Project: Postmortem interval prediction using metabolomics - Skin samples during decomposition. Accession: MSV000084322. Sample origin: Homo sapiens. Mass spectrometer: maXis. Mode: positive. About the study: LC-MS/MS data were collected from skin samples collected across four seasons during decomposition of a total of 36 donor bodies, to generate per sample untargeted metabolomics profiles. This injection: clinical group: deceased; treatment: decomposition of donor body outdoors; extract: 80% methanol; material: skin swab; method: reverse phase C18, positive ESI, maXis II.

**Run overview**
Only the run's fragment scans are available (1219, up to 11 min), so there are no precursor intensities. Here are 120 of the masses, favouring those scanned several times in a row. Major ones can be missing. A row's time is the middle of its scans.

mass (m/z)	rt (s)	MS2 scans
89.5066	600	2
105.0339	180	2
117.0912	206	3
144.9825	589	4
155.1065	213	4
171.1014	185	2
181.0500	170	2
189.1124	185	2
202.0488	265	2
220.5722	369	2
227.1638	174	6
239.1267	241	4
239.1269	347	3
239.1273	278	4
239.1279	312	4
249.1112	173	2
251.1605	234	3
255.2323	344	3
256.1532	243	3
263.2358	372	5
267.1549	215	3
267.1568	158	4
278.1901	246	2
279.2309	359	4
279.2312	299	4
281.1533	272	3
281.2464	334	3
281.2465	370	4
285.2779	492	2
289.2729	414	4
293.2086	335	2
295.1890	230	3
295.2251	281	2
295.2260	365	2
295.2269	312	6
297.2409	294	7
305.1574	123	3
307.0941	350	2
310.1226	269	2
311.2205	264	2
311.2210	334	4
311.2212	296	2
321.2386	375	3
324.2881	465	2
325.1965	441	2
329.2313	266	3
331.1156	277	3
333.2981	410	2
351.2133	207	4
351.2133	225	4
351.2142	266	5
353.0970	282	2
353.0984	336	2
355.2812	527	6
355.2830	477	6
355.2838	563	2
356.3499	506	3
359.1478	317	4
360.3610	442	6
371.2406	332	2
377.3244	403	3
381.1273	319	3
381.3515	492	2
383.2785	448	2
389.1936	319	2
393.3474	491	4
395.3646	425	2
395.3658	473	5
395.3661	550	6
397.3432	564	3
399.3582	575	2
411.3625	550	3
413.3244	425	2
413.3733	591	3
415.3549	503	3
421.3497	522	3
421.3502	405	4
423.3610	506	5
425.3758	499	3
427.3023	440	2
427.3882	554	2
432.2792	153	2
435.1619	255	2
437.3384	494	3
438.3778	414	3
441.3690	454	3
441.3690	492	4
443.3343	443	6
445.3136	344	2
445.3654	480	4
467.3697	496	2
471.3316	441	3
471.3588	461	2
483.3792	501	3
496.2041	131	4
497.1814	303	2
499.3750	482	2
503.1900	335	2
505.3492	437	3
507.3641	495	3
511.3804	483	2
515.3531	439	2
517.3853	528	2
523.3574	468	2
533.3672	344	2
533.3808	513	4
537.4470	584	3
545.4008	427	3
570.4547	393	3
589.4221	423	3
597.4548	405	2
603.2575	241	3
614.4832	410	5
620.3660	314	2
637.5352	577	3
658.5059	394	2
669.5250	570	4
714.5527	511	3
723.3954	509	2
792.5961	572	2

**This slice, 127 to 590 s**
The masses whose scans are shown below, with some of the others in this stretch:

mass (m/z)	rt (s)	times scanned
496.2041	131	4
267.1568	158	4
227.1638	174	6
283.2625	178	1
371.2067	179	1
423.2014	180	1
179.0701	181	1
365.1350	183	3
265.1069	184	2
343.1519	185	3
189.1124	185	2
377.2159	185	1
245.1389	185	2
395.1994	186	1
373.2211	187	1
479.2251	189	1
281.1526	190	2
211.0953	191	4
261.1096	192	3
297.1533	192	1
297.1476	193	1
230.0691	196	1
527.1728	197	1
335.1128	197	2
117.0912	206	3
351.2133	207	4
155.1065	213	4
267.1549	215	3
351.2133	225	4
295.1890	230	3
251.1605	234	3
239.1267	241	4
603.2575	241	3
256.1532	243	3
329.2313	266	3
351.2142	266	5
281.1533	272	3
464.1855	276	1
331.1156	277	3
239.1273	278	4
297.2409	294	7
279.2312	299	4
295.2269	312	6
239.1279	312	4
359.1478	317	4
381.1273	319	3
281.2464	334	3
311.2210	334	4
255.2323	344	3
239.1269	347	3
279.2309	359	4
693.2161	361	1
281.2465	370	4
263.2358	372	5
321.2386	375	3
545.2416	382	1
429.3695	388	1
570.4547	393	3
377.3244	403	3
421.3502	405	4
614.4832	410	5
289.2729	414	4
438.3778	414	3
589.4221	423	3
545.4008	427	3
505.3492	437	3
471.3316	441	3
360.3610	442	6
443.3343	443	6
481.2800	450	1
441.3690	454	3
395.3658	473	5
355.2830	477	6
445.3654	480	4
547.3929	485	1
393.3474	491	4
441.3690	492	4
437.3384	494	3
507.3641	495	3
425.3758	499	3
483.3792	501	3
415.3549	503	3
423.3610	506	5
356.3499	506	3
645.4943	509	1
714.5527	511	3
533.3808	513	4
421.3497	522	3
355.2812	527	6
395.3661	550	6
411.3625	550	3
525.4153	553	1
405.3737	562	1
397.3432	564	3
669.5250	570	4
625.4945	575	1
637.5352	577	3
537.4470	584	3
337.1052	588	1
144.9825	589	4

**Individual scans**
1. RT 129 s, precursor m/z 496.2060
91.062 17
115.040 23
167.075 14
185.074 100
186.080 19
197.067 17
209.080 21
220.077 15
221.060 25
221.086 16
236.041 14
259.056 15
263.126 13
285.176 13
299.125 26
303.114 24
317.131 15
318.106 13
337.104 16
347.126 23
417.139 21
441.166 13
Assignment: Best ion formula, uncertain: C20H34NO13+. This scan alone may not settle the call. Estimated probability 0.69.
Fragment ions: 115.040 C5H7O3+; 197.067 C6H13O7+; 209.080 C11H13O4+; 220.077 C15H10NO+; 221.060 C15H9O2+; 236.041 C7H10NO8+; 263.126 C15H19O4+; 299.125 C18H19O4+; 318.106 C9H20NO11+; 417.139 C18H25O11+

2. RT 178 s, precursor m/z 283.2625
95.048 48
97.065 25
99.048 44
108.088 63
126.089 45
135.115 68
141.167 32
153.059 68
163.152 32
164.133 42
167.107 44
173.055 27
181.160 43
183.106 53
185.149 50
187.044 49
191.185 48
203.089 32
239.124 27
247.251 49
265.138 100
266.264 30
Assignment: Best ion formula, uncertain: C18H35O2+. This scan alone may not settle the call. Much of the strong signal is not assigned to this ion.

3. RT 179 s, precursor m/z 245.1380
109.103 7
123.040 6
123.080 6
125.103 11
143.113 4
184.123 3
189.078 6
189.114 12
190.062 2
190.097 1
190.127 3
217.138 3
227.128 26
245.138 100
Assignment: Ion formula C12H21O5+; adduct and structure open. This scan alone may not settle the call. Estimated probability 0.97.
Fragment ions: 109.103 C8H13+; 123.080 C8H11O+; 189.078 C8H13O5+ (loss of C4H8); 189.114 C9H17O4+ (loss of C3H4O); 227.128 C12H19O4+ (loss of H2O); 245.138 C12H21O5+ (precursor)

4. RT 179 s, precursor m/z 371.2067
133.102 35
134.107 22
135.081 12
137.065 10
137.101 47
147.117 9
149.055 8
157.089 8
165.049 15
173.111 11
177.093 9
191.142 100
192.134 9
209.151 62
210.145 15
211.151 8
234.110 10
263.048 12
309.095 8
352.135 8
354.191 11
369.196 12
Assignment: Best ion formula, uncertain: C19H31O7+. Much of the strong signal is not assigned to this ion.

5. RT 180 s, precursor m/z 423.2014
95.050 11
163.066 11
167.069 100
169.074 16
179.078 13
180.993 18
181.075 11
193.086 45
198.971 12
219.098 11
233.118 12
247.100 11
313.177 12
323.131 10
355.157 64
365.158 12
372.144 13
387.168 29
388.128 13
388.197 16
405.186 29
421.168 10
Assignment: Best ion formula, uncertain: C22H31O8+. Estimated probability 0.58.
Fragment ions: 95.050 C6H7O+; 167.069 C9H11O3+; 193.086 C11H13O3+; 233.118 C14H17O3+; 313.177 C20H25O3+; 323.131 C20H19O4+; 355.157 C21H23O5+; 365.158 C19H25O7+ (loss of C3H6O)
Structure candidates for C22H30O8 [M+H]+, most likely first: 5,5'-Dimethoxysecoisolariciresinol, COc1cc(CC(CO)C(CO)Cc2cc(OC)c(O)c(OC)c2)cc(OC)c1O (0.38); none of these (0.62)

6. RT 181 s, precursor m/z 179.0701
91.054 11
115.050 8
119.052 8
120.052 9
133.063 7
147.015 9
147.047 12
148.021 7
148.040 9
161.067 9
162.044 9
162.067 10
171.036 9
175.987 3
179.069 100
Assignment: Likely formula C10H10O3 ([M+H]+, ion C10H11O3+).

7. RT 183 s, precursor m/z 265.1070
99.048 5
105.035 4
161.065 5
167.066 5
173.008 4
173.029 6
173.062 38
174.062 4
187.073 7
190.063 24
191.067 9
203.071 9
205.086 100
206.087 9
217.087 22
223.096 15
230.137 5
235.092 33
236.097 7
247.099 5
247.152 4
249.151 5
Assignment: Ion formula C14H17O5+; adduct and structure open. This scan alone may not settle the call. Estimated probability 0.98.
Fragment ions: 105.035 C7H5O+; 173.062 C11H9O2+ (loss of C3H8O3); 203.071 C12H11O3+ (loss of C2H6O2); 205.086 C12H13O3+ (loss of C2H4O2); 217.087 C13H13O3+ (loss of CH4O2); 223.096 C12H15O4+ (loss of C2H2O); 247.099 C14H15O4+ (loss of H2O)

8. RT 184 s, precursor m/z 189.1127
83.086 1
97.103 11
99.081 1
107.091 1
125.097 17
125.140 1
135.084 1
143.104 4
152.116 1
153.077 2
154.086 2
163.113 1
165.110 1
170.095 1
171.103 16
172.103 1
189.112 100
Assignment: [M+H]+, C9H16O4, C(CCCCCC(=O)O)CC(=O)O, Azelaic acid [level 2] Shorthand FA 9:1;O2. (Lipids and lipid-like molecules / Fatty Acyls).
Fragment ions: 83.086 C6H11+; 97.103 C7H13+ (loss of C2H4O4); 125.097 C8H13O+ (loss of CH2O2 + H2O); 171.103 C9H15O3+ (loss of H2O); 189.112 C9H17O4+ (precursor)

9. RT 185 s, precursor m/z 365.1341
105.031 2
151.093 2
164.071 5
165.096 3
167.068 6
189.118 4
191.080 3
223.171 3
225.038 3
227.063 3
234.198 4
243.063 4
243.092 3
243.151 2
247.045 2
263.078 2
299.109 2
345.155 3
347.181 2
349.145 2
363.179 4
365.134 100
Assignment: Best ion formula, uncertain: C20H22NaO5+. This ion alone may not settle the call.

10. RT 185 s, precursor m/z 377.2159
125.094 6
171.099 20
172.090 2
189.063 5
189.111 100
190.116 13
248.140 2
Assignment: Comes out with scan 8, and together they fit one molecule, C9H16O4, as [M+H]+ there and [2M+H]+ here. [2M+H]+ of C9H16O4; best candidate, uncertain: Azelaic acid, O=C(O)CCCCCCCC(=O)O. This ion alone may not settle the call. Estimated probability 0.62.
Fragment ions: 189.111 C9H17O4+

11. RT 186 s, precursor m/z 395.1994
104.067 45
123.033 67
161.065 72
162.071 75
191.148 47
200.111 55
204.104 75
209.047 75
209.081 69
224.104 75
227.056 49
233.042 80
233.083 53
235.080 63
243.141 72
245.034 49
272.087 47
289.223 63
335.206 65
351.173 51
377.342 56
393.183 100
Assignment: Ion formula C19H32NaO7+; adduct and structure open. This ion alone may not settle the call.

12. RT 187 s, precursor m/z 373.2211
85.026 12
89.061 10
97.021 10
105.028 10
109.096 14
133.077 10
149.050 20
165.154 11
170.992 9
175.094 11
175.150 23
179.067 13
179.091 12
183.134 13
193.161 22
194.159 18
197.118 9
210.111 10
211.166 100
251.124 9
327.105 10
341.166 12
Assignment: Likely formula C19H32O7 ([M+H]+, ion C19H33O7+). Much of the strong signal is not assigned to this ion.

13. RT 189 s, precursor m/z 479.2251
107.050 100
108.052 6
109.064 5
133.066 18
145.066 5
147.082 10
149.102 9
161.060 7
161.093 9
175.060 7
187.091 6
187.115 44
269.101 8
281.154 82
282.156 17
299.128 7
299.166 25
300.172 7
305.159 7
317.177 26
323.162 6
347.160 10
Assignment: Tentatively OCC1OC(OC(CCc2ccc(O)cc2)CC(O)CCc2ccc(O)cc2)C(O)C(O)C1O or a related isomer (C25H34O9, [M+H]+). Estimated probability 0.51. Likely class: Diarylheptanoids.
Fragment ions: 107.050 C7H7O+; 109.064 C7H9O+; 133.066 C9H9O+; 145.066 C10H9O+; 147.082 C10H11O+; 161.060 C10H9O2+; 175.060 C7H11O5+; 269.101 C13H17O6+; 281.154 C19H21O2+; 299.128 C18H19O4+; 299.166 C19H23O3+; 305.159 C14H25O7+; 317.177 C19H25O4+
Structure candidates for C25H34O9 [M+H]+, most likely first: OCC1OC(OC(CCc2ccc(O)cc2)CC(O)CCc2ccc(O)cc2)C(O)C(O)C1O (0.32); OCC1OC(OC(CCc2ccc(O)cc2)C(O)CCCc2ccc(O)cc2)C(O)C(O)C1O (0.04); none of these (0.64)

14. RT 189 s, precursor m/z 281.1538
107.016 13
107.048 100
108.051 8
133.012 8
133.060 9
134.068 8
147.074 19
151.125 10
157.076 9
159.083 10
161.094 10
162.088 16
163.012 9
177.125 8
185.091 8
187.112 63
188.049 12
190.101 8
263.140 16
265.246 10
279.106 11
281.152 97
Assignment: Best ion formula, uncertain: C19H21O2+. This scan alone may not settle the call. Estimated probability 0.82.
Fragment ions: 107.048 C7H7O+; 187.112 C13H15O+ (loss of C6H6O); 263.140 C19H19O+ (loss of H2O); 281.152 C19H21O2+ (precursor)

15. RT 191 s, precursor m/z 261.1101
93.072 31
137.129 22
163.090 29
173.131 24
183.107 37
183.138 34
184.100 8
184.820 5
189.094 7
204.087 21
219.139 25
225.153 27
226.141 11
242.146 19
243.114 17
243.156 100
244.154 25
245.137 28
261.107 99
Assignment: Best ion formula, uncertain: C13H18NaO4+. This ion alone may not settle the call. Much of the strong signal is not assigned to this ion.

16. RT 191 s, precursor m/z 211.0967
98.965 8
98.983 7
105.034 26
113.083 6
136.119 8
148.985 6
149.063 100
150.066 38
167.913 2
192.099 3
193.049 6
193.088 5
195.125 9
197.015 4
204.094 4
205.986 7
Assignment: Ion formula C11H15O4+; adduct and structure open. This scan alone may not settle the call. Much of the strong signal is not assigned to this ion.

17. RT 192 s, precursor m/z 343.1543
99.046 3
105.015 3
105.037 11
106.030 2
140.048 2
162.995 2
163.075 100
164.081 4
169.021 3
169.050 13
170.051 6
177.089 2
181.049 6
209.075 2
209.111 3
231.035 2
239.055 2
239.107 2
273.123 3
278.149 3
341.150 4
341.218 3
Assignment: [M+H]+ of C20H22O5, probably Di(propylene glycol) dibenzoate, CC(COCC(C)OC(=O)c1ccccc1)OC(=O)c1ccccc1. Estimated probability 0.83.
Fragment ions: 163.075 C10H11O2+ from *CC(C)OC(=O)c1ccccc1; 169.050 C8H9O4+; 181.049 C9H9O4+
Structure candidates for C20H22O5 [M+H]+, most likely first: Di(propylene glycol) dibenzoate, CC(COCC(C)OC(=O)c1ccccc1)OC(=O)c1ccccc1 (0.83); 2-(2-benzoyloxypropoxy)propyl benzoate, CC(COC(=O)c1ccccc1)OCC(C)OC(=O)c1ccccc1 (0.06); none of these (0.11)

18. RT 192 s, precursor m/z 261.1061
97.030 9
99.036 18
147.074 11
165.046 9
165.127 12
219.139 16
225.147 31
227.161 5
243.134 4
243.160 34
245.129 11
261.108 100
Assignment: Best ion formula, uncertain: C13H18NaO4+. This ion alone may not settle the call.

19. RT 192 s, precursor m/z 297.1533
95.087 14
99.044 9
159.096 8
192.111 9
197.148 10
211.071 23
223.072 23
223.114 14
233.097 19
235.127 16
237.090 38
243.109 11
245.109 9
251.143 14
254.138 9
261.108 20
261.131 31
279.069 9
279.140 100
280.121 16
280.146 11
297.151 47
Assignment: Mass differences fit 2 H2O to 261.131. Low-mass fragments fit 95.087 C7H11+. Formula: undetermined. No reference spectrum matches.

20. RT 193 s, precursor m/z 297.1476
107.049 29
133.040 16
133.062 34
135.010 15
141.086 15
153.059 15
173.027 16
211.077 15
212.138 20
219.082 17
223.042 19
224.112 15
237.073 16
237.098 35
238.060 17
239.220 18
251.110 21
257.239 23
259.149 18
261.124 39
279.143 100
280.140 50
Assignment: Best ion formula, uncertain: C19H21O3+. Much of the strong signal is not assigned to this ion.

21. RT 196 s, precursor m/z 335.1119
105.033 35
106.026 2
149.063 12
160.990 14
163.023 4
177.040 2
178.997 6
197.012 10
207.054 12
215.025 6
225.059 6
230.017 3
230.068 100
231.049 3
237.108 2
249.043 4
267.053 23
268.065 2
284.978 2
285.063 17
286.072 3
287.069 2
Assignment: Likely metal adduct ion. Estimated probability 0.66.

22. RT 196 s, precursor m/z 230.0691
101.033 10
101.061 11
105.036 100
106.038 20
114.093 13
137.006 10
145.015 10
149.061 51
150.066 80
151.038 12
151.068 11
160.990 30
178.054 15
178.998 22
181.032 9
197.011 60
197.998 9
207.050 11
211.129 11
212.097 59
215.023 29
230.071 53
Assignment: Low-mass fragments fit 114.093 C6H12NO+, 101.061 C5H9O2+, 101.033 C3H5N2O2+. Formula: undetermined. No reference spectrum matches.

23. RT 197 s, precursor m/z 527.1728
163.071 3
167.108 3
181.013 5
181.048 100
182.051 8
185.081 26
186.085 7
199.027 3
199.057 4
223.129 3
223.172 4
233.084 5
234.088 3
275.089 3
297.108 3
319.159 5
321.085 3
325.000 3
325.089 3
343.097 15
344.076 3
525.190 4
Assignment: Likely formula C24H30O13 ([M+H]+, ion C24H31O13+). This scan alone may not settle the call. Estimated probability 0.77.
Fragment ions: 181.013 C8H5O5+; 181.048 C9H9O4+; 185.081 C9H13O4+
Structure candidates for C24H30O13 [M+H]+, most likely first: COc1cc(C(=O)OCC2OC(Oc3cc(OC)c(OC)c(OC)c3)C(O)C(O)C2O)cc(OC)c1O (0.15); none of these (0.85)

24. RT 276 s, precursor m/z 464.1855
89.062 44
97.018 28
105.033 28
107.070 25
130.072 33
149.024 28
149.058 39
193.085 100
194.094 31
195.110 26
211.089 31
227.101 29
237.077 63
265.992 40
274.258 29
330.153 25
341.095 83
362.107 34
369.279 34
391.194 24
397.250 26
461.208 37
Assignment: Best ion formula, uncertain: C23H30NO9+. This scan alone may not settle the call. Estimated probability 0.74.
Fragment ions: 105.033 C7H5O+; 107.070 C4H11O3+; 149.024 C8H5O3+; 149.058 C9H9O2+; 193.085 C11H13O3+; 237.077 C12H13O5+

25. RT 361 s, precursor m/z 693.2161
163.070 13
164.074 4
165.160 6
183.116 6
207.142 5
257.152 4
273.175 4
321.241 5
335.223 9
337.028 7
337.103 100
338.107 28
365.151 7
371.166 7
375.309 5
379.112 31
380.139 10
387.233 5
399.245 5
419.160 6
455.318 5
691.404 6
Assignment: Tentative formulas, best first: C28H41N2O16S+, score 0.17. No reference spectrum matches.

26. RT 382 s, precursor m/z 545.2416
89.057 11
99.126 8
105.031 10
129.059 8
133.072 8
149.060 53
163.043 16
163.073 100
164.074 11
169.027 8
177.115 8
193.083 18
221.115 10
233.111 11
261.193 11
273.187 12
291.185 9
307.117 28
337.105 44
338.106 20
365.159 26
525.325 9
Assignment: Best ion formula, uncertain: C29H37O10+. This ion alone may not settle the call.

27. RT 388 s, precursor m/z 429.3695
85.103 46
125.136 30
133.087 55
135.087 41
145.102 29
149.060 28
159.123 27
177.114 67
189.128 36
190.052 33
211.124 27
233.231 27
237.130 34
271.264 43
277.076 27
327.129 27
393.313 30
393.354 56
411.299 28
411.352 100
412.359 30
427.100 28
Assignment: Low-mass fragments fit 145.102 C11H13+. Formula: undetermined. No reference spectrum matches.

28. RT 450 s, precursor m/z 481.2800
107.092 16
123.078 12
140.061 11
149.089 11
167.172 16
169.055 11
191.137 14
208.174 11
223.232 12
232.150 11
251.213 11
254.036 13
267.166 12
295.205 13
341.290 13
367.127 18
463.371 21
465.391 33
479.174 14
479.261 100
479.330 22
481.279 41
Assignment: Best ion formula, uncertain: C24H42NaO8+. This ion alone may not settle the call. Much of the strong signal is not assigned to this ion.

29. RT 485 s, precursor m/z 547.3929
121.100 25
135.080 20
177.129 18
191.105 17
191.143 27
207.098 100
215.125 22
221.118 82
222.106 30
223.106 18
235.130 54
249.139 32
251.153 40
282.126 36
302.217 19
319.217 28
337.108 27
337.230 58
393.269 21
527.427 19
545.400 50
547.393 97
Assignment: Tentative formulas, best first: C28H55N2O8+, score 0.11. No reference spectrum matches.

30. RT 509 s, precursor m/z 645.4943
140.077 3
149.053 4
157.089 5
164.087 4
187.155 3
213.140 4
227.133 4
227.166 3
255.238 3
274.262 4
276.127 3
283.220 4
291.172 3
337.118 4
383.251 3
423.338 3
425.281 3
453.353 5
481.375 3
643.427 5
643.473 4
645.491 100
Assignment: Best ion formula, uncertain: C34H70NaO9+. This ion alone may not settle the call.

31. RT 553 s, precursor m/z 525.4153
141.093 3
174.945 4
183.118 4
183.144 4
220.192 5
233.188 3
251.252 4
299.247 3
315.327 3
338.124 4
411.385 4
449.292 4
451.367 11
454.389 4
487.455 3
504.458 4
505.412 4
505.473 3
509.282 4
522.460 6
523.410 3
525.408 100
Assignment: Mass differences fit HF to 505.412. Low-mass fragments fit 141.093 C8H13O2+. Formula: undetermined. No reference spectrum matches.

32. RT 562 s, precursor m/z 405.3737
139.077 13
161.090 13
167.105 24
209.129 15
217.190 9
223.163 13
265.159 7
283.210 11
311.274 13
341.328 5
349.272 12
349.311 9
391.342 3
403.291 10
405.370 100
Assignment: Mass differences fit C4H8 to 349.311. Low-mass fragments fit 161.090 C6H13N2O3+. Formula: undetermined. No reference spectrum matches.

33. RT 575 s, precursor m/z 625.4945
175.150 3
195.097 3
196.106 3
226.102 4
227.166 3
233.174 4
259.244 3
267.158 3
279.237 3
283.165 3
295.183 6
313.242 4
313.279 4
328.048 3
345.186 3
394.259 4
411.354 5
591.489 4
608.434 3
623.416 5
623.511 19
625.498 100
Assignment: Formula: undetermined. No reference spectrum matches.

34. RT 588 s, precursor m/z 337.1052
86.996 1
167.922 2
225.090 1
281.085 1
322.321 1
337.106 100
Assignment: Ion formula C18H18NaO5+; adduct and structure open. This ion alone may not settle the call.

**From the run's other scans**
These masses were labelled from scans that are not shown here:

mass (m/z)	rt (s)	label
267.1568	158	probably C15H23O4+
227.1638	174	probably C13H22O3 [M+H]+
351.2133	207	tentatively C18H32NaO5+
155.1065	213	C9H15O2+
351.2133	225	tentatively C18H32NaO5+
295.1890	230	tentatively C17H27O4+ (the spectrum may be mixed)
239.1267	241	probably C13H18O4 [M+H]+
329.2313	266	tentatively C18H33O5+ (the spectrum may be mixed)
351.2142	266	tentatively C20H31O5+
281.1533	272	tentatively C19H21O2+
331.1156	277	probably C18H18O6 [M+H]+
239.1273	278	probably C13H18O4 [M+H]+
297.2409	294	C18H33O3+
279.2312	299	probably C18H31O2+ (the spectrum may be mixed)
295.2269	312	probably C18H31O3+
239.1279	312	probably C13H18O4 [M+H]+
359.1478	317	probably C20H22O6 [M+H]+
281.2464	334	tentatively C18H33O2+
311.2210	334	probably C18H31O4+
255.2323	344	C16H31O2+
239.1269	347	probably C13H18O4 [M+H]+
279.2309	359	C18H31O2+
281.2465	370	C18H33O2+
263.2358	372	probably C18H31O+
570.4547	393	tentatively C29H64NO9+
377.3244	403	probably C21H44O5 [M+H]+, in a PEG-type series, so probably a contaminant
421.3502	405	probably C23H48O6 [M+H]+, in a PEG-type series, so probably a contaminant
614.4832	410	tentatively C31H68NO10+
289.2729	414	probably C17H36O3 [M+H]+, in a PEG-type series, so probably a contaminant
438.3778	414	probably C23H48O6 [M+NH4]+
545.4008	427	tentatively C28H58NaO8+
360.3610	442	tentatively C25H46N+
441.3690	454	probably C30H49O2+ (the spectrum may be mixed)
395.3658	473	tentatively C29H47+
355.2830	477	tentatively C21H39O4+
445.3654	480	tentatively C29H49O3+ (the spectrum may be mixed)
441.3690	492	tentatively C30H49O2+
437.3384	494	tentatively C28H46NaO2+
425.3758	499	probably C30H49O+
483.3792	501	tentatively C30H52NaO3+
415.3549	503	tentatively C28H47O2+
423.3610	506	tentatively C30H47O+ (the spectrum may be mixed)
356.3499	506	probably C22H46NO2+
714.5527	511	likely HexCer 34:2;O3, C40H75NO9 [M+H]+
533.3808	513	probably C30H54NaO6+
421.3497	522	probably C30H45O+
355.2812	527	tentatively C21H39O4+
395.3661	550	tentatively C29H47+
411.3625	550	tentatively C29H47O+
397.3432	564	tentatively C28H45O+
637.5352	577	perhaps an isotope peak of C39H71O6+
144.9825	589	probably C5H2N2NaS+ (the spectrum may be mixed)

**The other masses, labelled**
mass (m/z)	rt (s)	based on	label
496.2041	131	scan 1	tentatively C20H34NO13+
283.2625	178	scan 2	tentatively C18H35O2+ (the spectrum may be mixed)
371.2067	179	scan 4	tentatively C19H31O7+ (the spectrum may be mixed)
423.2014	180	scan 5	tentatively C22H31O8+
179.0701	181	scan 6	probably C10H10O3 [M+H]+
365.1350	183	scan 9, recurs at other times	tentatively C20H22NaO5+ (perhaps background, or a peak's tail)
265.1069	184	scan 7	probably C14H17O5+
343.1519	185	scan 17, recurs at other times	likely Di(propylene glycol) dibenzoate, C20H22O5 [M+H]+, usually a lab contaminant (perhaps background, or a peak's tail)
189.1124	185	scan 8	putatively Azelaic acid, C9H16O4 [M+H]+
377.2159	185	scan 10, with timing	probably [2M+H]+ of the molecule that gives 189.1124 (putatively Azelaic acid)
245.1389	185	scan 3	probably C12H21O5+
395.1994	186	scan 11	probably C19H32NaO7+
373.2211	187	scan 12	probably C19H32O7 [M+H]+ (the spectrum may be mixed)
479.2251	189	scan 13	tentatively OCC1OC(OC(CCc2ccc(O)cc2)CC(O)CCc2ccc(O)cc2)C(O)C(O)C1O or an isomer, C25H34O9 [M+H]+
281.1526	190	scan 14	tentatively C19H21O2+
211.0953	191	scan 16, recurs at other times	probably C11H15O4+ (the spectrum may be mixed) (perhaps background, or a peak's tail)
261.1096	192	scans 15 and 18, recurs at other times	tentatively C13H18NaO4+ (the spectrum may be mixed) (perhaps background, or a peak's tail)
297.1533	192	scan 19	not assigned
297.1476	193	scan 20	tentatively C19H21O3+ (the spectrum may be mixed)
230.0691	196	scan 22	not assigned
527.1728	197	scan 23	probably C24H30O13 [M+H]+
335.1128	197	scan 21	probably a metal adduct ion
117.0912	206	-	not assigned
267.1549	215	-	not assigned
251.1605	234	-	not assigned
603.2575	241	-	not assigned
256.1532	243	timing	probably [M+NH4]+ of the molecule that gives 239.1267 (C13H18O4)
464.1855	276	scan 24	tentatively C23H30NO9+
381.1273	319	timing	probably [M+Na]+ of the molecule that gives 359.1478 (C20H22O6)
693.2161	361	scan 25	not assigned
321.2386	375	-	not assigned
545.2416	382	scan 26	tentatively C29H37O10+
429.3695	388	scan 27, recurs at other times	not assigned (perhaps background, or a peak's tail)
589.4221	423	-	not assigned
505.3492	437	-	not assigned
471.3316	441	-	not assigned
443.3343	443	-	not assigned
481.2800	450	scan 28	tentatively C24H42NaO8+ (the spectrum may be mixed)
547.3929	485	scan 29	not assigned
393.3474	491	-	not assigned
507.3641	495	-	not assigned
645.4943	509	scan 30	tentatively C34H70NaO9+
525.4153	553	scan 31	not assigned
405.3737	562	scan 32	not assigned
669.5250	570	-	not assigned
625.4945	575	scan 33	not assigned
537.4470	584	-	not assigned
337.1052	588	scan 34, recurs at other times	probably C18H18NaO5+ (perhaps background, or a peak's tail)

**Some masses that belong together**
- At 185 s, 2 masses probably come from one molecule, putatively Azelaic acid (C9H16O4): 189.1124 [M+H]+ and 377.2159 [2M+H]+.
- At 241 s, 2 masses probably come from one molecule, C13H18O4: 239.1267 [M+H]+ and 256.1532 [M+NH4]+.
- At 317 s, 2 masses probably come from one molecule, C20H22O6: 359.1478 [M+H]+ and 381.1273 [M+Na]+.